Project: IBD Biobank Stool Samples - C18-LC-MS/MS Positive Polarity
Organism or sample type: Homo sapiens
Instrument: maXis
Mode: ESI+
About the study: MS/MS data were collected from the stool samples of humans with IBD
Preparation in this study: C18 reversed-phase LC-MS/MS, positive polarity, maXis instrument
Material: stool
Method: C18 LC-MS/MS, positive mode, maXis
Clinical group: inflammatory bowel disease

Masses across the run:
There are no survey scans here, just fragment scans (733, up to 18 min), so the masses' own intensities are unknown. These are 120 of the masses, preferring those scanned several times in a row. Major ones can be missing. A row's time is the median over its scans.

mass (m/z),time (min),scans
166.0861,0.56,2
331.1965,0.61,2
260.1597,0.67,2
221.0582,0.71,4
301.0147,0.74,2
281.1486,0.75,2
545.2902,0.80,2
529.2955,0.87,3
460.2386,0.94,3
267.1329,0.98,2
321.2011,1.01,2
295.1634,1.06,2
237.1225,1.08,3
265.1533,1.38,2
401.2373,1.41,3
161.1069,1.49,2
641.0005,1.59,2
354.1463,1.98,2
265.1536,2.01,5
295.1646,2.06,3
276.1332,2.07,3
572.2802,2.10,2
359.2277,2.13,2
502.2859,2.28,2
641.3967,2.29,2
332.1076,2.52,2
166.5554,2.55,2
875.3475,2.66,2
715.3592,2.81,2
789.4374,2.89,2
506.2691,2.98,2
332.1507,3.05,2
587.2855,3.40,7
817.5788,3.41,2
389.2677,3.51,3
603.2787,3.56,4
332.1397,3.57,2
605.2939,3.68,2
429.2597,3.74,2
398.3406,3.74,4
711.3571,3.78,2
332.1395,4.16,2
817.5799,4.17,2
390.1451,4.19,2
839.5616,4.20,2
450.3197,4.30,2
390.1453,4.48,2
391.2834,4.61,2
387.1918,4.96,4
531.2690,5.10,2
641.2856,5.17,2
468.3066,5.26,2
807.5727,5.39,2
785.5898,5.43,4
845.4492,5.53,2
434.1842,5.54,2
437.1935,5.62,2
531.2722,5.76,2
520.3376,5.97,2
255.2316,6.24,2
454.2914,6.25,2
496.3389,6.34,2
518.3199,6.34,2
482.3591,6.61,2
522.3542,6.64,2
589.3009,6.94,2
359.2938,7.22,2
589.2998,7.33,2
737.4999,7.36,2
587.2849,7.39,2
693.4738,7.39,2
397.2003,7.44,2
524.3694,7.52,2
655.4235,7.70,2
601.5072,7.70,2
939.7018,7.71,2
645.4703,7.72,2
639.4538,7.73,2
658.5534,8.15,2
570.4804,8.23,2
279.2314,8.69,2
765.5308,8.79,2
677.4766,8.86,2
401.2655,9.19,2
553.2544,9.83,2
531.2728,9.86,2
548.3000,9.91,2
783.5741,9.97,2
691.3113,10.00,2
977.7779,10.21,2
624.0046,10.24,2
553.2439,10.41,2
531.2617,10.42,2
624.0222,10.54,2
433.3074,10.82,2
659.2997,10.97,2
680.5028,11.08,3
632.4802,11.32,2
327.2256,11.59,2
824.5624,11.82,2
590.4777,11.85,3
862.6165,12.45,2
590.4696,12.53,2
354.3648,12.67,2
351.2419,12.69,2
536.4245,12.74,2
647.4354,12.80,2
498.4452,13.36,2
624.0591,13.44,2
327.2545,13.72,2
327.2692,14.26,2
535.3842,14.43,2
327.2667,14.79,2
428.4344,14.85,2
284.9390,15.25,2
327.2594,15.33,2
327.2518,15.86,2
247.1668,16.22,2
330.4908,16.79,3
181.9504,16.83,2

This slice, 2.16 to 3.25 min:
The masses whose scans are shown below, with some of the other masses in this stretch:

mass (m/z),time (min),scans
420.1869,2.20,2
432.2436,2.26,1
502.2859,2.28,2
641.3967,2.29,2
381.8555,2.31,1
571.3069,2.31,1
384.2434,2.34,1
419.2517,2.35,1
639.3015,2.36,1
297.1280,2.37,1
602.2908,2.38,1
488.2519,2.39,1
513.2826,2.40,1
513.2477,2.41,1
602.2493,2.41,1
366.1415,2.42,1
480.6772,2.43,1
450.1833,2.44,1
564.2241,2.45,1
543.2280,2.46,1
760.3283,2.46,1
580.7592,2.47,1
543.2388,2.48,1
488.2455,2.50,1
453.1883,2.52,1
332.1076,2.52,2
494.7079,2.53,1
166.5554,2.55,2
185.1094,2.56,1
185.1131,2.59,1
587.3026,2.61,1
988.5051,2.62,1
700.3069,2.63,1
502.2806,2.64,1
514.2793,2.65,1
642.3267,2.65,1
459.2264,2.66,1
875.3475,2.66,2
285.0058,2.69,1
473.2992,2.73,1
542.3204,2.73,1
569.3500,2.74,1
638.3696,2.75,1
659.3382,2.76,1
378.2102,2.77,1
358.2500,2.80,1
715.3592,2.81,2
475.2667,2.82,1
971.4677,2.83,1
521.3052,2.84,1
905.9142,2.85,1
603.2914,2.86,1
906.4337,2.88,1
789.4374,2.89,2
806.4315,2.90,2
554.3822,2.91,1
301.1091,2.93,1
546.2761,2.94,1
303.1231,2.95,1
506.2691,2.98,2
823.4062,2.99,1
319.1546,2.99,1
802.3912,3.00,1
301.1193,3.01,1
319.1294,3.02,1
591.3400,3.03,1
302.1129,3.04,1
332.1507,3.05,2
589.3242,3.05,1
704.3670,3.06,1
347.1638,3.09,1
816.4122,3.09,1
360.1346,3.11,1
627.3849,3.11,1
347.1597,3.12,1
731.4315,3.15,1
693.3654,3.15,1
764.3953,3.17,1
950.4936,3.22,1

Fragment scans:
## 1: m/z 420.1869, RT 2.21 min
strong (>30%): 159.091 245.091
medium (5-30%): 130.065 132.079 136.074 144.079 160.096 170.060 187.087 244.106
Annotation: C19H26N5O6+; most likely C19H25N5O6 as [M+H]+. No structure assigned. Estimated probability 0.95. Likely class: Polypeptides.
Peak assignments: 245.091 C13H13N2O3+; 244.106 C13H14N3O2+; 187.087 C11H11N2O+; 170.060 C11H8NO+; 159.091 C10H11N2+; 144.079 C10H10N+; 136.074 C6H8N4+•; 132.079 C9H10N+; 130.065 C9H8N+
Possible structures for C19H25N5O6 [M+H]+ (probability): 0.08 CC(O)C(N)C(=O)NCC(=O)NC(Cc1c[nH]c2ccccc12)C(=O)NCC(=O)O (in silico); 0.03 CC(O)C(NC(=O)CN)C(=O)NC(Cc1c[nH]c2ccccc12)C(=O)NCC(=O)O (in silico); 0.89 other

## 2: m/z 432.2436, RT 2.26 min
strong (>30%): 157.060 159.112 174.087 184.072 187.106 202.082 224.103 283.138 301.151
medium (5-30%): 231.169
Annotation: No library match. Formula: undetermined. Small ions: 157.060 C6H9N2O3+.

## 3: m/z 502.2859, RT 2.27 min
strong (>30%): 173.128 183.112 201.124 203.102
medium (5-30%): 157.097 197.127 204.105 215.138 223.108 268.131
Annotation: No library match. Formula: undetermined.

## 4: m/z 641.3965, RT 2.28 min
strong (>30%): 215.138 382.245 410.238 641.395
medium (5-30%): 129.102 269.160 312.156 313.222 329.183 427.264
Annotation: C29H53N8O8+; most likely C29H52N8O8 as [M+H]+. No structure assigned. Estimated probability 0.96.
Peak assignments: 641.395 C29H53N8O8+ (precursor); 427.264 C19H35N6O5+; 410.238 C19H32N5O5+; 329.183 C15H21N8O+; 313.222 C15H29N4O3+; 269.160 C12H21N4O3+; 215.138 C10H19N2O3+; 129.102 C6H13N2O+

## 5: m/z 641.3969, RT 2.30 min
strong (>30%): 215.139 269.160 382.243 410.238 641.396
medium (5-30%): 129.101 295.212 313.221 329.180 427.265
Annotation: C29H53N8O8+; most likely C29H52N8O8 as [M+H]+. No structure assigned. Estimated probability 0.97.
Peak assignments: 641.396 C29H53N8O8+ (precursor); 410.238 C19H32N5O5+; 329.180 C14H25N4O5+; 313.221 C15H29N4O3+; 215.139 C10H19N2O3+; 129.101 C6H13N2O+

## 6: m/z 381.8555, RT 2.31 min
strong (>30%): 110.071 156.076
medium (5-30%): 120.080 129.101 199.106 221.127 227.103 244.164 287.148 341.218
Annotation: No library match. Formula: undetermined. Small ions: 120.080 C8H10N+.

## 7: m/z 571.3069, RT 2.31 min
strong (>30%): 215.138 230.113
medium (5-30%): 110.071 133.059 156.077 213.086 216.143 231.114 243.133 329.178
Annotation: C25H43N6O9+; most likely C25H42N6O9 as [M+H]+. No structure assigned. Estimated probability 0.97.
Peak assignments: 230.113 C9H16N3O4+; 215.138 C10H19N2O3+; 213.086 C9H13N2O4+; 133.059 C4H9N2O3+; 110.071 C5H8N3+
Possible structures for C25H42N6O9 [M+H]+ (probability): 0.49 CCC(C)C(NC(=O)C(N)CCC(=O)O)C(=O)NC(C(=O)N1CCCC1C(=O)NC(CC(N)=O)C(=O)O)C(C)C; 0.51 other

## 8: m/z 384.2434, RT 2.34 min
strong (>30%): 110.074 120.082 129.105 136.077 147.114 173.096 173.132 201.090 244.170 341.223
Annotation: Tentative composition C23H31FN3O+.

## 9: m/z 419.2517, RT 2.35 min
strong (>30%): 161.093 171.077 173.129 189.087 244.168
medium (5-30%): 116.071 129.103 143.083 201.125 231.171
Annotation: Tentative composition C18H35N4O7+. A better scan would help confirm this.

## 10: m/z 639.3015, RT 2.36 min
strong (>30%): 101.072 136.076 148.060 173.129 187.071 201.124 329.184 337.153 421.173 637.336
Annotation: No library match. Formula: undetermined. Small ions: 136.076 C8H10NO+.

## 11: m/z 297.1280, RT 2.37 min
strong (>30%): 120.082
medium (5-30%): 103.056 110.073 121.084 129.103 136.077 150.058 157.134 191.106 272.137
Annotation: Composition C14H21N2O3S+; not identified further. A better scan would help confirm this.

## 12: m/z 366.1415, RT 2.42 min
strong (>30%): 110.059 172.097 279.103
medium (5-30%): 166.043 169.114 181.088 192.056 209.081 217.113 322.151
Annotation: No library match. Formula: undetermined. Precursor loses CO2 to 322.151. Small ions: 172.097 C8H14NO3+.

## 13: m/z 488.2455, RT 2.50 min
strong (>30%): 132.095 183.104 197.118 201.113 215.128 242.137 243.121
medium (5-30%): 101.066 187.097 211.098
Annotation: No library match. Formula: undetermined.

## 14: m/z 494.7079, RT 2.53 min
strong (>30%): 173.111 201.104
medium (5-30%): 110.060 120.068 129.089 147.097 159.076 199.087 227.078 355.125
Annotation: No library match. Formula: undetermined. Small ions: 159.076 C6H11N2O3+, 110.060 C6H8NO+.

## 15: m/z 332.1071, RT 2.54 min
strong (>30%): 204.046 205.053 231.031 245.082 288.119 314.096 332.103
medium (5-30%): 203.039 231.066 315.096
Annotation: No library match. Tentative formulas, best first: C21H15FNO2+, score 0.19. Precursor loses H2O to 314.096.

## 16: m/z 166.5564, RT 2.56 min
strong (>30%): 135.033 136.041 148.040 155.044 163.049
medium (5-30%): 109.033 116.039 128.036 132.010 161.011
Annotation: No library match. Formula: undetermined.

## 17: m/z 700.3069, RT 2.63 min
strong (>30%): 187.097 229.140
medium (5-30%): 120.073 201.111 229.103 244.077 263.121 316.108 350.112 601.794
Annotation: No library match. Formula: undetermined.

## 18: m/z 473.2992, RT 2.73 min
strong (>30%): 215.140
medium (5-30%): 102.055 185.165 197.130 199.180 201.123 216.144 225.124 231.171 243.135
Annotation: Composition C22H41N4O7+; not identified further. Estimated probability 0.94.
Peak assignments: 243.135 C14H17N3O+•; 231.171 C14H21N3+•; 225.124 C11H17N2O3+; 215.140 C13H17N3+•; 201.123 C9H17N2O3+; 199.180 C11H23N2O+; 102.055 C4H8NO2+

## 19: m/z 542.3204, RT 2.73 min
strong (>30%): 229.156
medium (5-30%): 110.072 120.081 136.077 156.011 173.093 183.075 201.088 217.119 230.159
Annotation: C25H44N5O8+; most likely C25H43N5O8 as [M+H]+. No structure assigned. Estimated probability 0.91. Likely class: Polypeptides.
Peak assignments: 229.156 C14H19N3+•; 217.119 C9H17N2O4+; 201.088 C11H11N3O+•; 183.075 C8H11N2O3+; 120.081 C8H10N+; 110.072 C5H8N3+

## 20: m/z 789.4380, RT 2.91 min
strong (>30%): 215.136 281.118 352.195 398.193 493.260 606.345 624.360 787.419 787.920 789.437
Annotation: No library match. Formula: undetermined.

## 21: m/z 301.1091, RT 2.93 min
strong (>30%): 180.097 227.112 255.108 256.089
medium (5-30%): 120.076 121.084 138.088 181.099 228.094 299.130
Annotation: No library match. Formula: undetermined.

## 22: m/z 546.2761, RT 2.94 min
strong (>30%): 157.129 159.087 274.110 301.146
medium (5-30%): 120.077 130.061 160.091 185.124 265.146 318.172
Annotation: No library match. Formula: undetermined.

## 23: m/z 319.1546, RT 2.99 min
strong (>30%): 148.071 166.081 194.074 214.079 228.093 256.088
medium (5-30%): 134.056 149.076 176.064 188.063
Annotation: Tentative composition C18H23O5+. The call may need more than this one scan. Some main peaks are unassigned, so the spectrum may be mixed.

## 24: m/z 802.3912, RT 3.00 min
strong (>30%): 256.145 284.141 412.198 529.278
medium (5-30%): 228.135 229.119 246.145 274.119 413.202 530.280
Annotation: C40H52N9O9+; most likely C40H51N9O9 as [M+H]+. No structure assigned. Estimated probability 0.93. Likely class: Carboxylic acids and derivatives.
Possible structures for C40H51N9O9 [M+H]+ (probability): 0.18 CC(C)C(NC(=O)C(CCC(N)=O)NC(=O)C(Cc1c[nH]c2ccccc12)NC(=O)C1CCCN1C(=O)C(Cc1c[nH]c2ccccc12)NC(=O)C(N)CO)C(=O)O (in silico); 0.82 other

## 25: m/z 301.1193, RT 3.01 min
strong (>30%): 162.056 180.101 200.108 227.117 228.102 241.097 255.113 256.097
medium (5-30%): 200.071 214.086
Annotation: Tentative composition C16H17N2O4+. A better scan would help confirm this. Estimated probability 0.67.
Peak assignments: 256.097 C15H14NO3+; 255.113 C15H15N2O2+; 241.097 C14H13N2O2+; 228.102 C14H14NO2+; 227.117 C14H15N2O+; 214.086 C13H12NO2+; 200.071 C12H10NO2+; 180.101 C10H14NO2+

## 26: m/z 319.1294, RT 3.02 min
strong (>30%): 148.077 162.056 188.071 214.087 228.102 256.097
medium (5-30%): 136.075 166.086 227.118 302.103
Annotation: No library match. Formula: undetermined. Precursor loses NH3 to 302.103. Small ions: 166.086 C9H12NO2+.

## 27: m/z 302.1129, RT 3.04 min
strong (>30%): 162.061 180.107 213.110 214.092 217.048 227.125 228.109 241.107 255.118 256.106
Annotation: Tentative composition C15H16N3O4+. Some main peaks are unassigned, so the spectrum may be mixed.

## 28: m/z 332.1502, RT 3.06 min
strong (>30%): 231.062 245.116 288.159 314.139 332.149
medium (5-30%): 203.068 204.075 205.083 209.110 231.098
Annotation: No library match. Formula: undetermined. Precursor loses H2O to 314.139, CO2 to 288.159.

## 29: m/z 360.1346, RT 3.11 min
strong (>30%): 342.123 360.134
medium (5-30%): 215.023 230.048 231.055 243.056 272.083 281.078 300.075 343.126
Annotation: Tentatively O=CN1CCN(c2cc3c(cc2F)c(=O)c(C(=O)O)cn3C2CC2)CC1 or a related isomer (C18H18FN3O4, [M+H]+). Estimated probability 0.52.
Peak assignments: 360.134 C18H19FN3O4+ (precursor); 342.123 C18H17FN3O3+; 300.075 C15H11FN3O3+; 243.056 C13H8FN2O2+
Possible structures for C18H18FN3O4 [M+H]+ (probability): 0.27 O=CN1CCN(c2cc3c(cc2F)c(=O)c(C(=O)O)cn3C2CC2)CC1; 0.24 CN1CCN(c2cc3c(cc2F)c(=O)c(C(=O)O)cn3C2CC2)CC1=O; 0.09 O=C1CCN(c2cc3c(cc2F)c(=O)c(C(=O)O)cn3C2CC2)CCN1; 0.40 other

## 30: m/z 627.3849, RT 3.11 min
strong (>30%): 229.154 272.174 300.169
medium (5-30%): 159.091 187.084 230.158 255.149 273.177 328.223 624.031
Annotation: C33H51N6O6+; most likely C33H50N6O6 as [M+H]+. No structure assigned. Estimated probability 0.96. Likely class: Polypeptides.
Peak assignments: 328.223 C16H30N3O4+; 300.169 C17H22N3O2+; 272.174 C16H22N3O+; 255.149 C16H19N2O+; 229.154 C11H21N2O3+; 159.091 C10H11N2+

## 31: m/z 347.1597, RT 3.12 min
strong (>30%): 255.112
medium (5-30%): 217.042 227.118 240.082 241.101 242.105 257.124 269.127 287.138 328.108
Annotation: Tentative composition C18H23N2O5+. Estimated probability 0.54.
Peak assignments: 287.138 C16H19N2O3+; 269.127 C16H17N2O2+; 257.124 C12H19NO5+•; 255.112 C15H15N2O2+; 242.105 C14H14N2O2+•; 227.118 C14H15N2O+

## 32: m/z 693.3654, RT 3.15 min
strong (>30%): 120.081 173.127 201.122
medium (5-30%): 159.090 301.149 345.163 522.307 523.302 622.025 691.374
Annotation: Best formula C39H45FN8O3 as [M+H]+; not identified further.
Peak assignments: 301.149 C13H17N8O+; 173.127 C8H17N2O2+

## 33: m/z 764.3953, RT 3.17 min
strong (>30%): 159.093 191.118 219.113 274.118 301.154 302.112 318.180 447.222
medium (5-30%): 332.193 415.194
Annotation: C39H54N7O9+; most likely C39H53N7O9 as [M+H]+. No structure assigned. Estimated probability 0.92.
Peak assignments: 447.222 C22H31N4O6+; 332.193 C13H26N5O5+; 318.180 C17H24N3O3+; 302.112 C15H16N3O4+; 301.154 C17H21N2O3+; 274.118 C14H16N3O3+; 219.113 C12H15N2O2+; 191.118 C11H15N2O+

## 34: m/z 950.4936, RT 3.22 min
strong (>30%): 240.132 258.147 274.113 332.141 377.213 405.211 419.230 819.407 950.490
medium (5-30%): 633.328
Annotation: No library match. Formula: undetermined.

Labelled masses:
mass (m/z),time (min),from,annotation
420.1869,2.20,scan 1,probably C19H25N5O6 [M+H]+
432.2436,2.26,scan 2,no label
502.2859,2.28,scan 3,no label
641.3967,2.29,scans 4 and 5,probably C29H52N8O8 [M+H]+
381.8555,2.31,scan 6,no label
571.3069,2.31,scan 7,probably C25H42N6O9 [M+H]+
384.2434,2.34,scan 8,tentatively C23H31FN3O+
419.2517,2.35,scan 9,tentatively C18H35N4O7+
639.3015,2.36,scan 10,no label
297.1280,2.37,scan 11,probably C14H21N2O3S+
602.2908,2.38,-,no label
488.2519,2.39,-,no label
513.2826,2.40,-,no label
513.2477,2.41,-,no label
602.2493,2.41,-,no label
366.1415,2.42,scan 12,no label
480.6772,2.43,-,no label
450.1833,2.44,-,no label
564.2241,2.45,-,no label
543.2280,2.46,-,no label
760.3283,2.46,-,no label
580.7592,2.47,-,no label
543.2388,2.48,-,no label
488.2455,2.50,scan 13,no label
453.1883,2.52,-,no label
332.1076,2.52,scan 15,no label
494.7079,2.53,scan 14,no label
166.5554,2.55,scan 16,no label
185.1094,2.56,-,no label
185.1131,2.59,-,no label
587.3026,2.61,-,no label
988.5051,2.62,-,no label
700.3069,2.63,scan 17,no label
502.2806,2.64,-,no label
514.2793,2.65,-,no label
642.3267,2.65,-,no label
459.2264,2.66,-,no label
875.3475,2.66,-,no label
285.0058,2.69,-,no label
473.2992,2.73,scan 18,C22H41N4O7+
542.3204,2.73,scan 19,probably C25H43N5O8 [M+H]+
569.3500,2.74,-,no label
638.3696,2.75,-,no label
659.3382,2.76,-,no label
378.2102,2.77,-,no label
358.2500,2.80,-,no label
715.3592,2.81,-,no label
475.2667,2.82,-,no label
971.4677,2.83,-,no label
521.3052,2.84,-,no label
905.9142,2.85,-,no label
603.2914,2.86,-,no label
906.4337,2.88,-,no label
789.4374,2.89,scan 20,no label
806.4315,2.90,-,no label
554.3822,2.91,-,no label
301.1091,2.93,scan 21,no label
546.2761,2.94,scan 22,no label
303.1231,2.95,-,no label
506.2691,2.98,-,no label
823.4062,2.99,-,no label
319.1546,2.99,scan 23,tentatively C18H23O5+ (the spectrum may be mixed)
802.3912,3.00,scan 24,probably C40H51N9O9 [M+H]+
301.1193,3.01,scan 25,tentatively C16H17N2O4+
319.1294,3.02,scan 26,no label
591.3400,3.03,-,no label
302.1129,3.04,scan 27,tentatively C15H16N3O4+ (the spectrum may be mixed)
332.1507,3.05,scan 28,no label
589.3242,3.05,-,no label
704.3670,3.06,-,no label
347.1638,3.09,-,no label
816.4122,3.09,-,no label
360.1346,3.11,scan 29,"tentatively O=CN1CCN(c2cc3c(cc2F)c(=O)c(C(=O)O)cn3C2CC2)CC1 or an isomer, C18H18FN3O4 [M+H]+"
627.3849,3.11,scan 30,probably C33H50N6O6 [M+H]+
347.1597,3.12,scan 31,tentatively C18H23N2O5+
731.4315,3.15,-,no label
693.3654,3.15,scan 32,probably C39H45FN8O3 [M+H]+
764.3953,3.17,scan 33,probably C39H53N7O9 [M+H]+
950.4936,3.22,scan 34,no label